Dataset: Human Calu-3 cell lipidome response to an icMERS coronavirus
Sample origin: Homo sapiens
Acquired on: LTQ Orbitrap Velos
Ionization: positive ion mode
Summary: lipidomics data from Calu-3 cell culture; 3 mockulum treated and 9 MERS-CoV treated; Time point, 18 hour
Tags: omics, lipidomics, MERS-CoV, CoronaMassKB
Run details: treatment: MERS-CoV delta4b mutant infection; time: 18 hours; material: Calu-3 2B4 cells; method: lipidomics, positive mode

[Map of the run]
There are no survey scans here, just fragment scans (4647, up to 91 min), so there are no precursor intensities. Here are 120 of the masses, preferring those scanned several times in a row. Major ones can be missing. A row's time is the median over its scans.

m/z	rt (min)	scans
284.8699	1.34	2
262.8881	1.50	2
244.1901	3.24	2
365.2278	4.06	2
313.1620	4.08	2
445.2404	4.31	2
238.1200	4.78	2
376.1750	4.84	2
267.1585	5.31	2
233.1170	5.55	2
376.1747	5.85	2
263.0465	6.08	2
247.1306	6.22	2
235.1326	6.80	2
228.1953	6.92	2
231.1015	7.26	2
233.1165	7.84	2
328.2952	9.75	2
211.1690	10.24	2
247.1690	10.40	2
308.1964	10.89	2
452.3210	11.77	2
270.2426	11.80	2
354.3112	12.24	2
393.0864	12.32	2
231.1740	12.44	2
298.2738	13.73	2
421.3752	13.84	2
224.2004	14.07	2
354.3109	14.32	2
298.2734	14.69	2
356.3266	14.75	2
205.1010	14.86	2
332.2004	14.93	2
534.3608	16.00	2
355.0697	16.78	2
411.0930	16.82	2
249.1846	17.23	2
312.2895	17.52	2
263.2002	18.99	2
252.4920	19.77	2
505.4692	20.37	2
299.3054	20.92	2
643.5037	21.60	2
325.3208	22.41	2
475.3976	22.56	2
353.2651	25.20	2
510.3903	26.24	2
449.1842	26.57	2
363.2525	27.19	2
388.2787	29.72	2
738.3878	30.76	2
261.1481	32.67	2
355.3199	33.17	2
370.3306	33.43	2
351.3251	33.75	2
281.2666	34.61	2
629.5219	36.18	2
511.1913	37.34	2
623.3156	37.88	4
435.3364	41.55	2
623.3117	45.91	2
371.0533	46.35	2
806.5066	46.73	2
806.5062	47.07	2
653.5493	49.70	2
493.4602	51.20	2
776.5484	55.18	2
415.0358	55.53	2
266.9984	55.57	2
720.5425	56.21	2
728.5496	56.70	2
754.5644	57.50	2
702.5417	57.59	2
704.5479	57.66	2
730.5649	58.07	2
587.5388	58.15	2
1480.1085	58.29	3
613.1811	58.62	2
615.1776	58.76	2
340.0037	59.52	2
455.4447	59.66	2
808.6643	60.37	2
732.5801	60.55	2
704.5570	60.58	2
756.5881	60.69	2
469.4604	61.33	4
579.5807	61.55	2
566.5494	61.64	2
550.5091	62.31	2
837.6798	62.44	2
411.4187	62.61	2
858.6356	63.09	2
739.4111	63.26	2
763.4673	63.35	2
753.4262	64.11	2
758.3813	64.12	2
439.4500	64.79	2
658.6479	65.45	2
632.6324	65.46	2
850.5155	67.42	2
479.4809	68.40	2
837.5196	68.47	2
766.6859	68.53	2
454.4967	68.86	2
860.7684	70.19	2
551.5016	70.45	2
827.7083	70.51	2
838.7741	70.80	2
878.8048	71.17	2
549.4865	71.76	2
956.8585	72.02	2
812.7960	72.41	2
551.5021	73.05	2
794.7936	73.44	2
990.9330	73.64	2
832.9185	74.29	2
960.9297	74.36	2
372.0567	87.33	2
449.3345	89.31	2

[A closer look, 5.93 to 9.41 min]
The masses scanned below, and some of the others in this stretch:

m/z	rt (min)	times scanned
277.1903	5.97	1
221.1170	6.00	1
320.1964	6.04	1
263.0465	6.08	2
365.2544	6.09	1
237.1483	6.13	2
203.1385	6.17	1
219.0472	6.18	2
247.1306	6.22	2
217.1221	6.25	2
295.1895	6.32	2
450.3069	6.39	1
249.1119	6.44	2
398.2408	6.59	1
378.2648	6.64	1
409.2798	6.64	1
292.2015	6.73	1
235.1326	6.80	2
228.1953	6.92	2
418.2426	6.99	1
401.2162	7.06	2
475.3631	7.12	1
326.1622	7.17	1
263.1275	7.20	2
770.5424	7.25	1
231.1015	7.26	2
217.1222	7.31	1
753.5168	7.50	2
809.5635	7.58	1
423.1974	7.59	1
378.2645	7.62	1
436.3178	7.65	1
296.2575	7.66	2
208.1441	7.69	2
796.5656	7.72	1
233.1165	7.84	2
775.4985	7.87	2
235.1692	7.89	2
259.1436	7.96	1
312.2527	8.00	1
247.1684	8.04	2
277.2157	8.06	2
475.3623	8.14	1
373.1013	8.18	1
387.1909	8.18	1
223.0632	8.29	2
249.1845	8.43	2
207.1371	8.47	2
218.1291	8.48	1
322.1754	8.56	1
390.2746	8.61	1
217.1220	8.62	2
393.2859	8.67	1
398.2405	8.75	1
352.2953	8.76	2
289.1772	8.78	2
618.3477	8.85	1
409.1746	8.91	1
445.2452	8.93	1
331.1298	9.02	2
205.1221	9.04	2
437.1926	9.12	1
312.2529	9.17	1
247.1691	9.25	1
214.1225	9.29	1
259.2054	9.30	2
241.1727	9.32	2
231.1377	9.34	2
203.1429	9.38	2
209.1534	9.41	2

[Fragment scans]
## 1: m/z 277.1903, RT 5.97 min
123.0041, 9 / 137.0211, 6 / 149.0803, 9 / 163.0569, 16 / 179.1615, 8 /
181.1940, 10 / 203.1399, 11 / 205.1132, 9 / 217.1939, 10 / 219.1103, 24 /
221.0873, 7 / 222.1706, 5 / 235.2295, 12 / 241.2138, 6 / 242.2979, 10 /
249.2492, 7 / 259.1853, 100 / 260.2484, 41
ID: Best ion formula, uncertain: C16H25N2O2+. Some main peaks are unassigned, so the spectrum may be mixed.

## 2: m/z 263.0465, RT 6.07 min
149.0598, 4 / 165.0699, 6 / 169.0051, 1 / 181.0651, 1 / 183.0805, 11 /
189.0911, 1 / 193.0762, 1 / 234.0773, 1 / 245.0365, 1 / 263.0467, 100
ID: Tentative formulas, best first: C13H12O4P+ 0.58; C14H12ClO3+ 0.37. If right, neutral C13H11O4P, [M+H]+. If C13H12O4P+: assigned ions: 245.0365 C13H10O3P+, 183.0805 C13H11O+, 181.0651 C13H9O+, 169.0051 C7H6O3P+, 165.0699 C13H9+. Neutral losses: H2O to 245.0365, HPO3 to 183.0805, H3PO4 to 165.0699.

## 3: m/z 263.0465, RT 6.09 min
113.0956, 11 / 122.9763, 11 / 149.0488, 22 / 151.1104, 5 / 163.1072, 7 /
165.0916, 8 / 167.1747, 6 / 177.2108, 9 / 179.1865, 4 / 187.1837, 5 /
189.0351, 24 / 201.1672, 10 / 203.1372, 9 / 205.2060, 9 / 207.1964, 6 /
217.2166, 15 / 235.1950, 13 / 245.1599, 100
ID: Not annotated.

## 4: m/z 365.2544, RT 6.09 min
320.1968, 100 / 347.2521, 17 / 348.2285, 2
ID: Tentative formulas, best first: C19H33N4O3+ 0.85. If right, neutral C19H32N4O3, [M+H]+. Neutral losses: C2H7N to 320.1968.

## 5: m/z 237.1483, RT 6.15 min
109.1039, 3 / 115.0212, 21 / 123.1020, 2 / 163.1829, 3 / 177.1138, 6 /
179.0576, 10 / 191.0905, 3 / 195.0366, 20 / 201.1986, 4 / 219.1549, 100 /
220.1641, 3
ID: Composition C14H21O3+; not identified further. A better scan would help confirm this. Some main peaks are unassigned, so the spectrum may be mixed.

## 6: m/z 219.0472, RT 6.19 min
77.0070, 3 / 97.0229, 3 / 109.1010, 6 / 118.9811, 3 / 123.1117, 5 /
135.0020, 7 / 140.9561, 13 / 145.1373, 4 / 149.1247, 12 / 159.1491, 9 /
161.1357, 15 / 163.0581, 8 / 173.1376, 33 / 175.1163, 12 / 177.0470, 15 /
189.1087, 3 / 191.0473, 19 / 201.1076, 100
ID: Composition C12H11O2S+; not identified further. A better scan would help confirm this. Some main peaks are unassigned, so the spectrum may be mixed.

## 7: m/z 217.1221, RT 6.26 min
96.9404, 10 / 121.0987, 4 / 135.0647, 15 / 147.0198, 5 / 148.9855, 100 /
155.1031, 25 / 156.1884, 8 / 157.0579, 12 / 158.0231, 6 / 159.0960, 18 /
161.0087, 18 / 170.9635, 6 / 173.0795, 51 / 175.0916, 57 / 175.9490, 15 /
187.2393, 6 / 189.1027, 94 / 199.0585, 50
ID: Composition C14H17O2+; not identified further. A better scan would help confirm this. Some main peaks are unassigned, so the spectrum may be mixed.

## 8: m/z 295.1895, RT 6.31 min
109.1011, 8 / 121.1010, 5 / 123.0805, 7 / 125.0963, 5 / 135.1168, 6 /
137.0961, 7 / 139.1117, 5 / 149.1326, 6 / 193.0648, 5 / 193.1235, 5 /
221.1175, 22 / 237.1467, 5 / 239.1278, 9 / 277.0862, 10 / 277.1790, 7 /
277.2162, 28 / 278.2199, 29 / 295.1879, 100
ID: Neutral losses: H2O to 277.1790, C4H8 to 239.1278, C6H10O4 to 149.1326. Low-mass fragments fit 149.1326 C11H17+, 139.1117 C9H15O+, 137.0961 C9H13O+, 135.1168 C10H15+, 125.0963 C8H13O+, 123.0805 C8H11O+, 121.1010 C9H13+, 109.1011 C8H13+.

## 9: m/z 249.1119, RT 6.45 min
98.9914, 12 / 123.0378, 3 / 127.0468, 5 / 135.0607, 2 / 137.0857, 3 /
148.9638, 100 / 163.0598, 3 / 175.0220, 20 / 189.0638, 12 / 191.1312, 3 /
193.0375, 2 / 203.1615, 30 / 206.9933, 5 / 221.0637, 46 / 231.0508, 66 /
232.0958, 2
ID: Composition C14H17O4+; not identified further. A better scan would help confirm this. Some main peaks are unassigned, so the spectrum may be mixed.

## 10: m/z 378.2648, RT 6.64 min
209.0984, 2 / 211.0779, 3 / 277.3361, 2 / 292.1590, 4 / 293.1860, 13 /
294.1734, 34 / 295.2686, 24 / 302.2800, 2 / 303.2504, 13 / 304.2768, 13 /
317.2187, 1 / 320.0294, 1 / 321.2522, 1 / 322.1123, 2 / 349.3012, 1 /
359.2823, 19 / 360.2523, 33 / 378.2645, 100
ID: Best ion formula, uncertain: C23H32N5+. This ion alone may not settle the call.

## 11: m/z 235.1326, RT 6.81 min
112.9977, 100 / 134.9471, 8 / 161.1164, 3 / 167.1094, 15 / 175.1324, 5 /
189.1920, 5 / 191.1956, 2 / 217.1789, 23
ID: Best ion formula, uncertain: C14H19O3+. A better scan would help confirm this. Some main peaks are unassigned, so the spectrum may be mixed.

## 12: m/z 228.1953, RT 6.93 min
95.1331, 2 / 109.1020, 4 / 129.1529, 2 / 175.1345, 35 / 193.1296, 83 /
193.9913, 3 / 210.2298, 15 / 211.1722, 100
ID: Best ion formula, uncertain: C13H26NO2+.

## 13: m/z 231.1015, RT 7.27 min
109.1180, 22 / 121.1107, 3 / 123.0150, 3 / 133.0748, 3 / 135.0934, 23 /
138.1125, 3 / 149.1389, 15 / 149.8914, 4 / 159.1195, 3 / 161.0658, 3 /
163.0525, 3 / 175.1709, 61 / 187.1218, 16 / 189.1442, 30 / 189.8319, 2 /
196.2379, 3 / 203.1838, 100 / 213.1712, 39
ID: Composition C14H15O3+; not identified further. A better scan would help confirm this. Some main peaks are unassigned, so the spectrum may be mixed.

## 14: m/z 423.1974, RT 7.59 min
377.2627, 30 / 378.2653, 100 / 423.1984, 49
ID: Composition C20H32NaO8+; not identified further. This ion alone may not settle the call. Some main peaks are unassigned, so the spectrum may be mixed.

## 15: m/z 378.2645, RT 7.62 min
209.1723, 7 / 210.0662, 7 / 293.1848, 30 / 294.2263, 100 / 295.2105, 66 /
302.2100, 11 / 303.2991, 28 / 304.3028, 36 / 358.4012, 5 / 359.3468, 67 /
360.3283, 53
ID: Best ion formula, uncertain: C23H32N5+. This ion alone may not settle the call.

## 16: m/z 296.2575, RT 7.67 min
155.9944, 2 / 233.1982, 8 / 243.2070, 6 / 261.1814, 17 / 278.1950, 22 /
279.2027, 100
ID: Composition C18H34NO2+; not identified further. A better scan would help confirm this. Some main peaks are unassigned, so the spectrum may be mixed.

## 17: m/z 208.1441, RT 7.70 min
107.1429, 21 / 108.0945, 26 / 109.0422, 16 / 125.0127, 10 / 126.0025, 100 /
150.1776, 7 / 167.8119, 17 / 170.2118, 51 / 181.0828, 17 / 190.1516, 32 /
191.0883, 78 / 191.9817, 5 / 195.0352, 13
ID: Best ion formula, uncertain: C11H18N3O+. A better scan would help confirm this. Some main peaks are unassigned, so the spectrum may be mixed.

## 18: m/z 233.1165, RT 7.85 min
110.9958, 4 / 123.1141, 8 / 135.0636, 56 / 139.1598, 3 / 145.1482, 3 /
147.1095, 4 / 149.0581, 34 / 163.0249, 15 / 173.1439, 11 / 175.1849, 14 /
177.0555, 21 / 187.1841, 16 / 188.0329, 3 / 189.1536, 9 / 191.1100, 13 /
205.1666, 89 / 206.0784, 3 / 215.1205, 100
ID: Composition C14H17O3+; not identified further. A better scan would help confirm this. Some main peaks are unassigned, so the spectrum may be mixed.

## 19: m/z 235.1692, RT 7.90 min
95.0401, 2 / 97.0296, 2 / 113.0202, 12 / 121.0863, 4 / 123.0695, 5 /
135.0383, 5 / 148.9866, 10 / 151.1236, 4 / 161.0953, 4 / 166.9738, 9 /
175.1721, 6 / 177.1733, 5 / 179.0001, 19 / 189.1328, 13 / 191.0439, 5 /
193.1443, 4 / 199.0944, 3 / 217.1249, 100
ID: Composition C15H23O2+; not identified further. A better scan would help confirm this. Some main peaks are unassigned, so the spectrum may be mixed.

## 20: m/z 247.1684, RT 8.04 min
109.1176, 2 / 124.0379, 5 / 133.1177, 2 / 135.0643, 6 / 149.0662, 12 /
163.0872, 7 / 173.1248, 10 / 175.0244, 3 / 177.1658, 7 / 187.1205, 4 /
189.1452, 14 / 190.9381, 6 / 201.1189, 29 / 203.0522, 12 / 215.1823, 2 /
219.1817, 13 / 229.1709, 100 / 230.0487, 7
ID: Composition C16H23O2+; not identified further. A better scan would help confirm this. Some main peaks are unassigned, so the spectrum may be mixed.

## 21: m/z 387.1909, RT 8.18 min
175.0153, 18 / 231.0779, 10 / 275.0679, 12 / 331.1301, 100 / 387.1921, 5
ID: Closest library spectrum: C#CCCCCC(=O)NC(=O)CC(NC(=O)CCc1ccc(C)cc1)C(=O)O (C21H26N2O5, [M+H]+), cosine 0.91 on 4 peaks; too weak to name it. Tentative formulas, best first: C19H32O6P+ 0.08.

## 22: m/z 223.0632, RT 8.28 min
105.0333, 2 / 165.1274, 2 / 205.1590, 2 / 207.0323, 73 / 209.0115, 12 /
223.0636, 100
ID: Likely siloxane background ion. Confidence 0.95.

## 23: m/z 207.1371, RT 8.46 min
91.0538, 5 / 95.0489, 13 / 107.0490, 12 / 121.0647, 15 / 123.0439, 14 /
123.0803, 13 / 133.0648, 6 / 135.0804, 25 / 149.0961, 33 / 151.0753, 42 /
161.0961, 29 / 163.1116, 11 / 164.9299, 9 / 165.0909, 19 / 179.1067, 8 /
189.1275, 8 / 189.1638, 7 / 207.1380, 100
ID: C13H19O2+; most likely C13H18O2 as [M+H]+. No structure assigned. Confidence 0.78.
Peak formulas, by exact mass:
  207.1380: precursor
  189.1275: C13H17O+ (loss of H2O)
  179.1067: C11H15O2+ (loss of C2H4)
  165.0909: C10H13O2+ (loss of C3H6)
  163.1116: C11H15O+ (loss of C2H4O)
  161.0961: C11H13O+ (loss of C2H6O)
  151.0753: C9H11O2+ (loss of C4H8)
  149.0961: C10H13O+ (loss of C3H6O)
  135.0804: C9H11O+ (loss of C4H8O)
  133.0648: C9H9O+ (loss of C4H10O)
  123.0803: C8H11O+ (loss of C5H8O)
  123.0439: C7H7O2+ (loss of C6H12)
  121.0647: C8H9O+ (loss of C5H10O)
  107.0490: C7H7O+
  95.0489: C6H7O+
  91.0538: C7H7+

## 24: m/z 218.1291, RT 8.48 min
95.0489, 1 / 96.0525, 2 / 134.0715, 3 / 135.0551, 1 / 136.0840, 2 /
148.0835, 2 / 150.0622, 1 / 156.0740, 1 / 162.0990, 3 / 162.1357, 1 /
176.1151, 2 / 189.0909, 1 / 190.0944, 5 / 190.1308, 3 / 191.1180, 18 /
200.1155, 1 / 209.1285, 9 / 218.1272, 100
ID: Best ion formula, uncertain: C12H16N3O+.

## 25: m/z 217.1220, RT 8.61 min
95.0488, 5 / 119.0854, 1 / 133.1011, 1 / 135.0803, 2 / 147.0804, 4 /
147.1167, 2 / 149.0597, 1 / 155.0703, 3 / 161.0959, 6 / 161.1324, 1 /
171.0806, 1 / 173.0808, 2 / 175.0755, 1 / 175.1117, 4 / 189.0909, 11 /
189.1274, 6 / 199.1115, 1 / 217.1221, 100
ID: Composition C14H17O2+; not identified further. Confidence 0.98.
Peak formulas, by exact mass:
  217.1221: precursor
  199.1115: C14H15O+ (loss of H2O)
  189.1274: C13H17O+ (loss of CO)
  189.0909: C12H13O2+ (loss of C2H4)
  175.1117: C12H15O+ (loss of C2H2O)
  175.0755: C11H11O2+ (loss of C3H6)
  171.0806: C12H11O+ (loss of C2H6O)
  161.1324: C12H17+ (loss of C2O2)
  161.0959: C11H13O+ (loss of C3H4O)
  149.0597: C9H9O2+ (loss of C5H8)
  147.1167: C11H15+ (loss of C3H2O2)
  147.0804: C10H11O+ (loss of C4H6O)
  135.0803: C9H11O+ (loss of C5H6O)
  133.1011: C10H13+ (loss of C4H4O2)
  119.0854: C9H11+ (loss of C5H6O2)
  95.0488: C6H7O+

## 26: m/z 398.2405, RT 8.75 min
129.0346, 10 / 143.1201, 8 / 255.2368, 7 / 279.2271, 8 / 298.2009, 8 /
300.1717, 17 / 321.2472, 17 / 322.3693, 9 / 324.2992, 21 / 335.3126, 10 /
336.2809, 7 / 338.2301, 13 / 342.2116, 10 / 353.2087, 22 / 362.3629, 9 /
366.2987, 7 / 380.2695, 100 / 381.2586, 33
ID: Best ion formula, uncertain: C21H33N3NaO3+. This ion alone may not settle the call. Some main peaks are unassigned, so the spectrum may be mixed.

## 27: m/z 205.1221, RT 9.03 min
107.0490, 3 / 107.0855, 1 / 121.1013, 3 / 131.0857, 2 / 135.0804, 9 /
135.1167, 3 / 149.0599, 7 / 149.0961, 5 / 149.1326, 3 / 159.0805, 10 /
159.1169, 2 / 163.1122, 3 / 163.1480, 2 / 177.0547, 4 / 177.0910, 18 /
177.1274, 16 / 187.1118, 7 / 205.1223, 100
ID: Composition C13H17O2+; not identified further. Confidence 0.99.
Peak formulas, by exact mass:
  205.1223: precursor
  187.1118: C13H15O+ (loss of H2O)
  177.1274: C12H17O+ (loss of CO)
  177.0910: C11H13O2+ (loss of C2H4)
  163.1122: C11H15O+ (loss of C2H2O)
  159.1169: C12H15+ (loss of CH2O2)
  159.0805: C11H11O+ (loss of C2H6O)
  149.1326: C11H17+ (loss of C2O2)
  149.0961: C10H13O+ (loss of C3H4O)
  149.0599: C9H9O2+ (loss of C4H8)
  135.1167: C10H15+ (loss of C3H2O2)
  135.0804: C9H11O+ (loss of C4H6O)
  131.0857: C10H11+ (loss of C3H6O2)
  121.1013: C9H13+ (loss of C4H4O2)
  107.0855: C8H11+ (loss of C5H6O2)
  107.0490: C7H7O+ (loss of C6H10O)

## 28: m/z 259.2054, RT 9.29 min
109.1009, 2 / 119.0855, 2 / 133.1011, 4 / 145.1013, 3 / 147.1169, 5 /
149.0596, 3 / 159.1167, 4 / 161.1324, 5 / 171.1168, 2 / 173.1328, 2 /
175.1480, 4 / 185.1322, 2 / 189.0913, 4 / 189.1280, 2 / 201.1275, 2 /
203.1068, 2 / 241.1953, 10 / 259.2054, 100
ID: Composition C18H27O+; not identified further. Confidence 1.00.
Peak formulas, by exact mass:
  259.2054: precursor
  241.1953: C18H25+ (loss of H2O)
  201.1275: C14H17O+ (loss of C4H10)
  189.1280: C13H17O+ (loss of C5H10)
  185.1322: C14H17+ (loss of C4H10O)
  175.1480: C13H19+ (loss of C5H8O)
  173.1328: C13H17+ (loss of C5H10O)
  171.1168: C13H15+ (loss of C5H12O)
  161.1324: C12H17+ (loss of C6H10O)
  159.1167: C12H15+
  147.1169: C11H15+
  145.1013: C11H13+
  133.1011: C10H13+
  119.0855: C9H11+
  109.1009: C8H13+

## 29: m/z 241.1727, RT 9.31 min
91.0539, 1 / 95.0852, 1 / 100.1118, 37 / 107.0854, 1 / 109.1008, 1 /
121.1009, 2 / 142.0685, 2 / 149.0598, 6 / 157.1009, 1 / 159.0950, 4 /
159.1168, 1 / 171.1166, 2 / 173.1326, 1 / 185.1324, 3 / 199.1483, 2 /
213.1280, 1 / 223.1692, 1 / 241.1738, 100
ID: N,N'-Dicyclohexylthiourea, S=C(NC1CCCCC1)NC1CCCCC1 or a close isomer (C13H24N2S, [M+H]+). Confidence 0.93. Class: Thioureas.
Peak formulas, by exact mass:
  241.1738: precursor
  159.0950: C7H15N2S+ (loss of C6H10)
  142.0685: C7H12NS+ (loss of C6H13N)
  121.1009: C9H13+
  100.1118: C6H14N+
Chance of each structure for C13H24N2S [M+H]+:
  N,N'-Dicyclohexylthiourea, S=C(NC1CCCCC1)NC1CCCCC1, p=42%
  none of these, p=58%

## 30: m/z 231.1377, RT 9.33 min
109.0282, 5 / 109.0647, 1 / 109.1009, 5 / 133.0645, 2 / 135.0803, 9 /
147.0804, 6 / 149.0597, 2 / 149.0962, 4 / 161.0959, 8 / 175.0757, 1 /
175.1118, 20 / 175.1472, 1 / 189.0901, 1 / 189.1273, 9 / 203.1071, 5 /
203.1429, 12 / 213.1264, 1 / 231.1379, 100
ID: Composition C15H19O2+; not identified further. Confidence 1.00.
Peak formulas, by exact mass:
  231.1379: precursor
  213.1264: C15H17O+ (loss of H2O)
  203.1429: C14H19O+ (loss of CO)
  203.1071: C13H15O2+ (loss of C2H4)
  189.1273: C13H17O+ (loss of C2H2O)
  189.0901: C12H13O2+ (loss of C3H6)
  175.1472: C13H19+ (loss of C2O2)
  175.1118: C12H15O+ (loss of C3H4O)
  175.0757: C11H11O2+ (loss of C4H8)
  161.0959: C11H13O+ (loss of C4H6O)
  149.0962: C10H13O+ (loss of C5H6O)
  149.0597: C9H9O2+ (loss of C6H10)
  147.0804: C10H11O+ (loss of C5H8O)
  135.0803: C9H11O+ (loss of C6H8O)
  133.0645: C9H9O+ (loss of C6H10O)
  109.1009: C8H13+
  109.0647: C7H9O+
  109.0282: C6H5O2+

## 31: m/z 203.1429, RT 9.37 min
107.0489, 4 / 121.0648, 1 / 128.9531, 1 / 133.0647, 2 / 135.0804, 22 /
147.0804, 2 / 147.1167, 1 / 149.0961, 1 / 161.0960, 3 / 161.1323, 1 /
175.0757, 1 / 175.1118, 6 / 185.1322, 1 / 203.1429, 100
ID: Composition C14H19O+; not identified further. Confidence 0.99.
Peak formulas, by exact mass:
  203.1429: precursor
  175.1118: C12H15O+ (loss of C2H4)
  161.0960: C11H13O+ (loss of C3H6)
  149.0961: C10H13O+ (loss of C4H6)
  147.0804: C10H11O+ (loss of C4H8)
  135.0804: C9H11O+ (loss of C5H8)
  133.0647: C9H9O+ (loss of C5H10)
  107.0489: C7H7O+ (loss of C7H12)

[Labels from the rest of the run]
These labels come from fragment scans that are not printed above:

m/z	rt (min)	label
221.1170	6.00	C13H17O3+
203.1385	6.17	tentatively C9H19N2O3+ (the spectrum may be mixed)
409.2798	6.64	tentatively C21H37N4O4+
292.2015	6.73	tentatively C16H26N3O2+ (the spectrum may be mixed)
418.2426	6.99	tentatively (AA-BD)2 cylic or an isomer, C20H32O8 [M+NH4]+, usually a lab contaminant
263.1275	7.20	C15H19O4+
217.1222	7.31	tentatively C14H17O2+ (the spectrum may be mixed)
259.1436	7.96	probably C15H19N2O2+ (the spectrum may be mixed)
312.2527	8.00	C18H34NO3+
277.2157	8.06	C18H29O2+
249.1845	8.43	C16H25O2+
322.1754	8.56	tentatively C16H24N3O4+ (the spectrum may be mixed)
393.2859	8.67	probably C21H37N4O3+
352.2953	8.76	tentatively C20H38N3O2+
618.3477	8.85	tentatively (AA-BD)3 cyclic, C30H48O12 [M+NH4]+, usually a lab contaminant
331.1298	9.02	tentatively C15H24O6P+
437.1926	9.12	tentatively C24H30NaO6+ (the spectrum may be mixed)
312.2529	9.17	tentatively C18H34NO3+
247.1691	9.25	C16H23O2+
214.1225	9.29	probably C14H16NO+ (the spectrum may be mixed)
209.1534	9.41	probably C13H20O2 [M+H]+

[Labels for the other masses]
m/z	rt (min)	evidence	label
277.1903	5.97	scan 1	tentatively C16H25N2O2+ (the spectrum may be mixed)
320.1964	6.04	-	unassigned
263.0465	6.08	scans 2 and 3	unassigned
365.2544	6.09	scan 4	unassigned
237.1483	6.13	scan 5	probably C14H21O3+ (the spectrum may be mixed)
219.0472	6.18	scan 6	probably C12H11O2S+ (the spectrum may be mixed)
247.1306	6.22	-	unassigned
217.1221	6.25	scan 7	probably C14H17O2+ (the spectrum may be mixed)
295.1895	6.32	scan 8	unassigned
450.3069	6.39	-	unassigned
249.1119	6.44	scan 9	probably C14H17O4+ (the spectrum may be mixed)
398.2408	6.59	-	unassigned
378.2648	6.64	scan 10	tentatively C23H32N5+
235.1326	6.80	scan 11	tentatively C14H19O3+ (the spectrum may be mixed)
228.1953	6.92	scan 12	tentatively C13H26NO2+
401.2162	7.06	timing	probably [M+H]+ of the molecule that gives 418.2426 (tentatively (AA-BD)2 cylic or an isomer), usually a lab contaminant
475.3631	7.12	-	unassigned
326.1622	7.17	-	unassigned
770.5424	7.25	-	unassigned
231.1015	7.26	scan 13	probably C14H15O3+ (the spectrum may be mixed)
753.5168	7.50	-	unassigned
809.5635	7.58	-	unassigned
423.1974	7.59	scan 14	probably C20H32NaO8+ (the spectrum may be mixed)
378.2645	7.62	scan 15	tentatively C23H32N5+
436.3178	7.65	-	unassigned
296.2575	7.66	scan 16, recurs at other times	probably C18H34NO2+ (the spectrum may be mixed) (perhaps background, or a peak's tail)
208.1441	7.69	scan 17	tentatively C11H18N3O+ (the spectrum may be mixed)
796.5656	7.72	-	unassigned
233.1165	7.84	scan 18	probably C14H17O3+ (the spectrum may be mixed)
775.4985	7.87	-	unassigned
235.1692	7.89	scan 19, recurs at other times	probably C15H23O2+ (the spectrum may be mixed) (perhaps background, or a peak's tail)
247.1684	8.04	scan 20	probably C16H23O2+ (the spectrum may be mixed)
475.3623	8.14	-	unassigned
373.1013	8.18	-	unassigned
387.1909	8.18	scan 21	unassigned
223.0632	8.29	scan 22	probably a siloxane background ion
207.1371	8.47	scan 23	probably C13H18O2 [M+H]+
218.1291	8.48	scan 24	tentatively C12H16N3O+
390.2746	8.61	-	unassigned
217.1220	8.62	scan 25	C14H17O2+
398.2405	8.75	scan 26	tentatively C21H33N3NaO3+ (the spectrum may be mixed)
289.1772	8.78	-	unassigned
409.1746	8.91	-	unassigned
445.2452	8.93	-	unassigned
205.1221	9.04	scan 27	C13H17O2+
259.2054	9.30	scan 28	C18H27O+
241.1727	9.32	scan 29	N,N'-Dicyclohexylthiourea or an isomer, C13H24N2S [M+H]+, usually a lab contaminant
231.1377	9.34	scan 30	C15H19O2+
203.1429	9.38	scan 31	C14H19O+

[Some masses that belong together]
- At 6.99 min, 2 masses probably come from one molecule, tentatively (AA-BD)2 cylic or an isomer (C20H32O8), usually a lab contaminant: 418.2426 [M+NH4]+ and 401.2162 [M+H]+.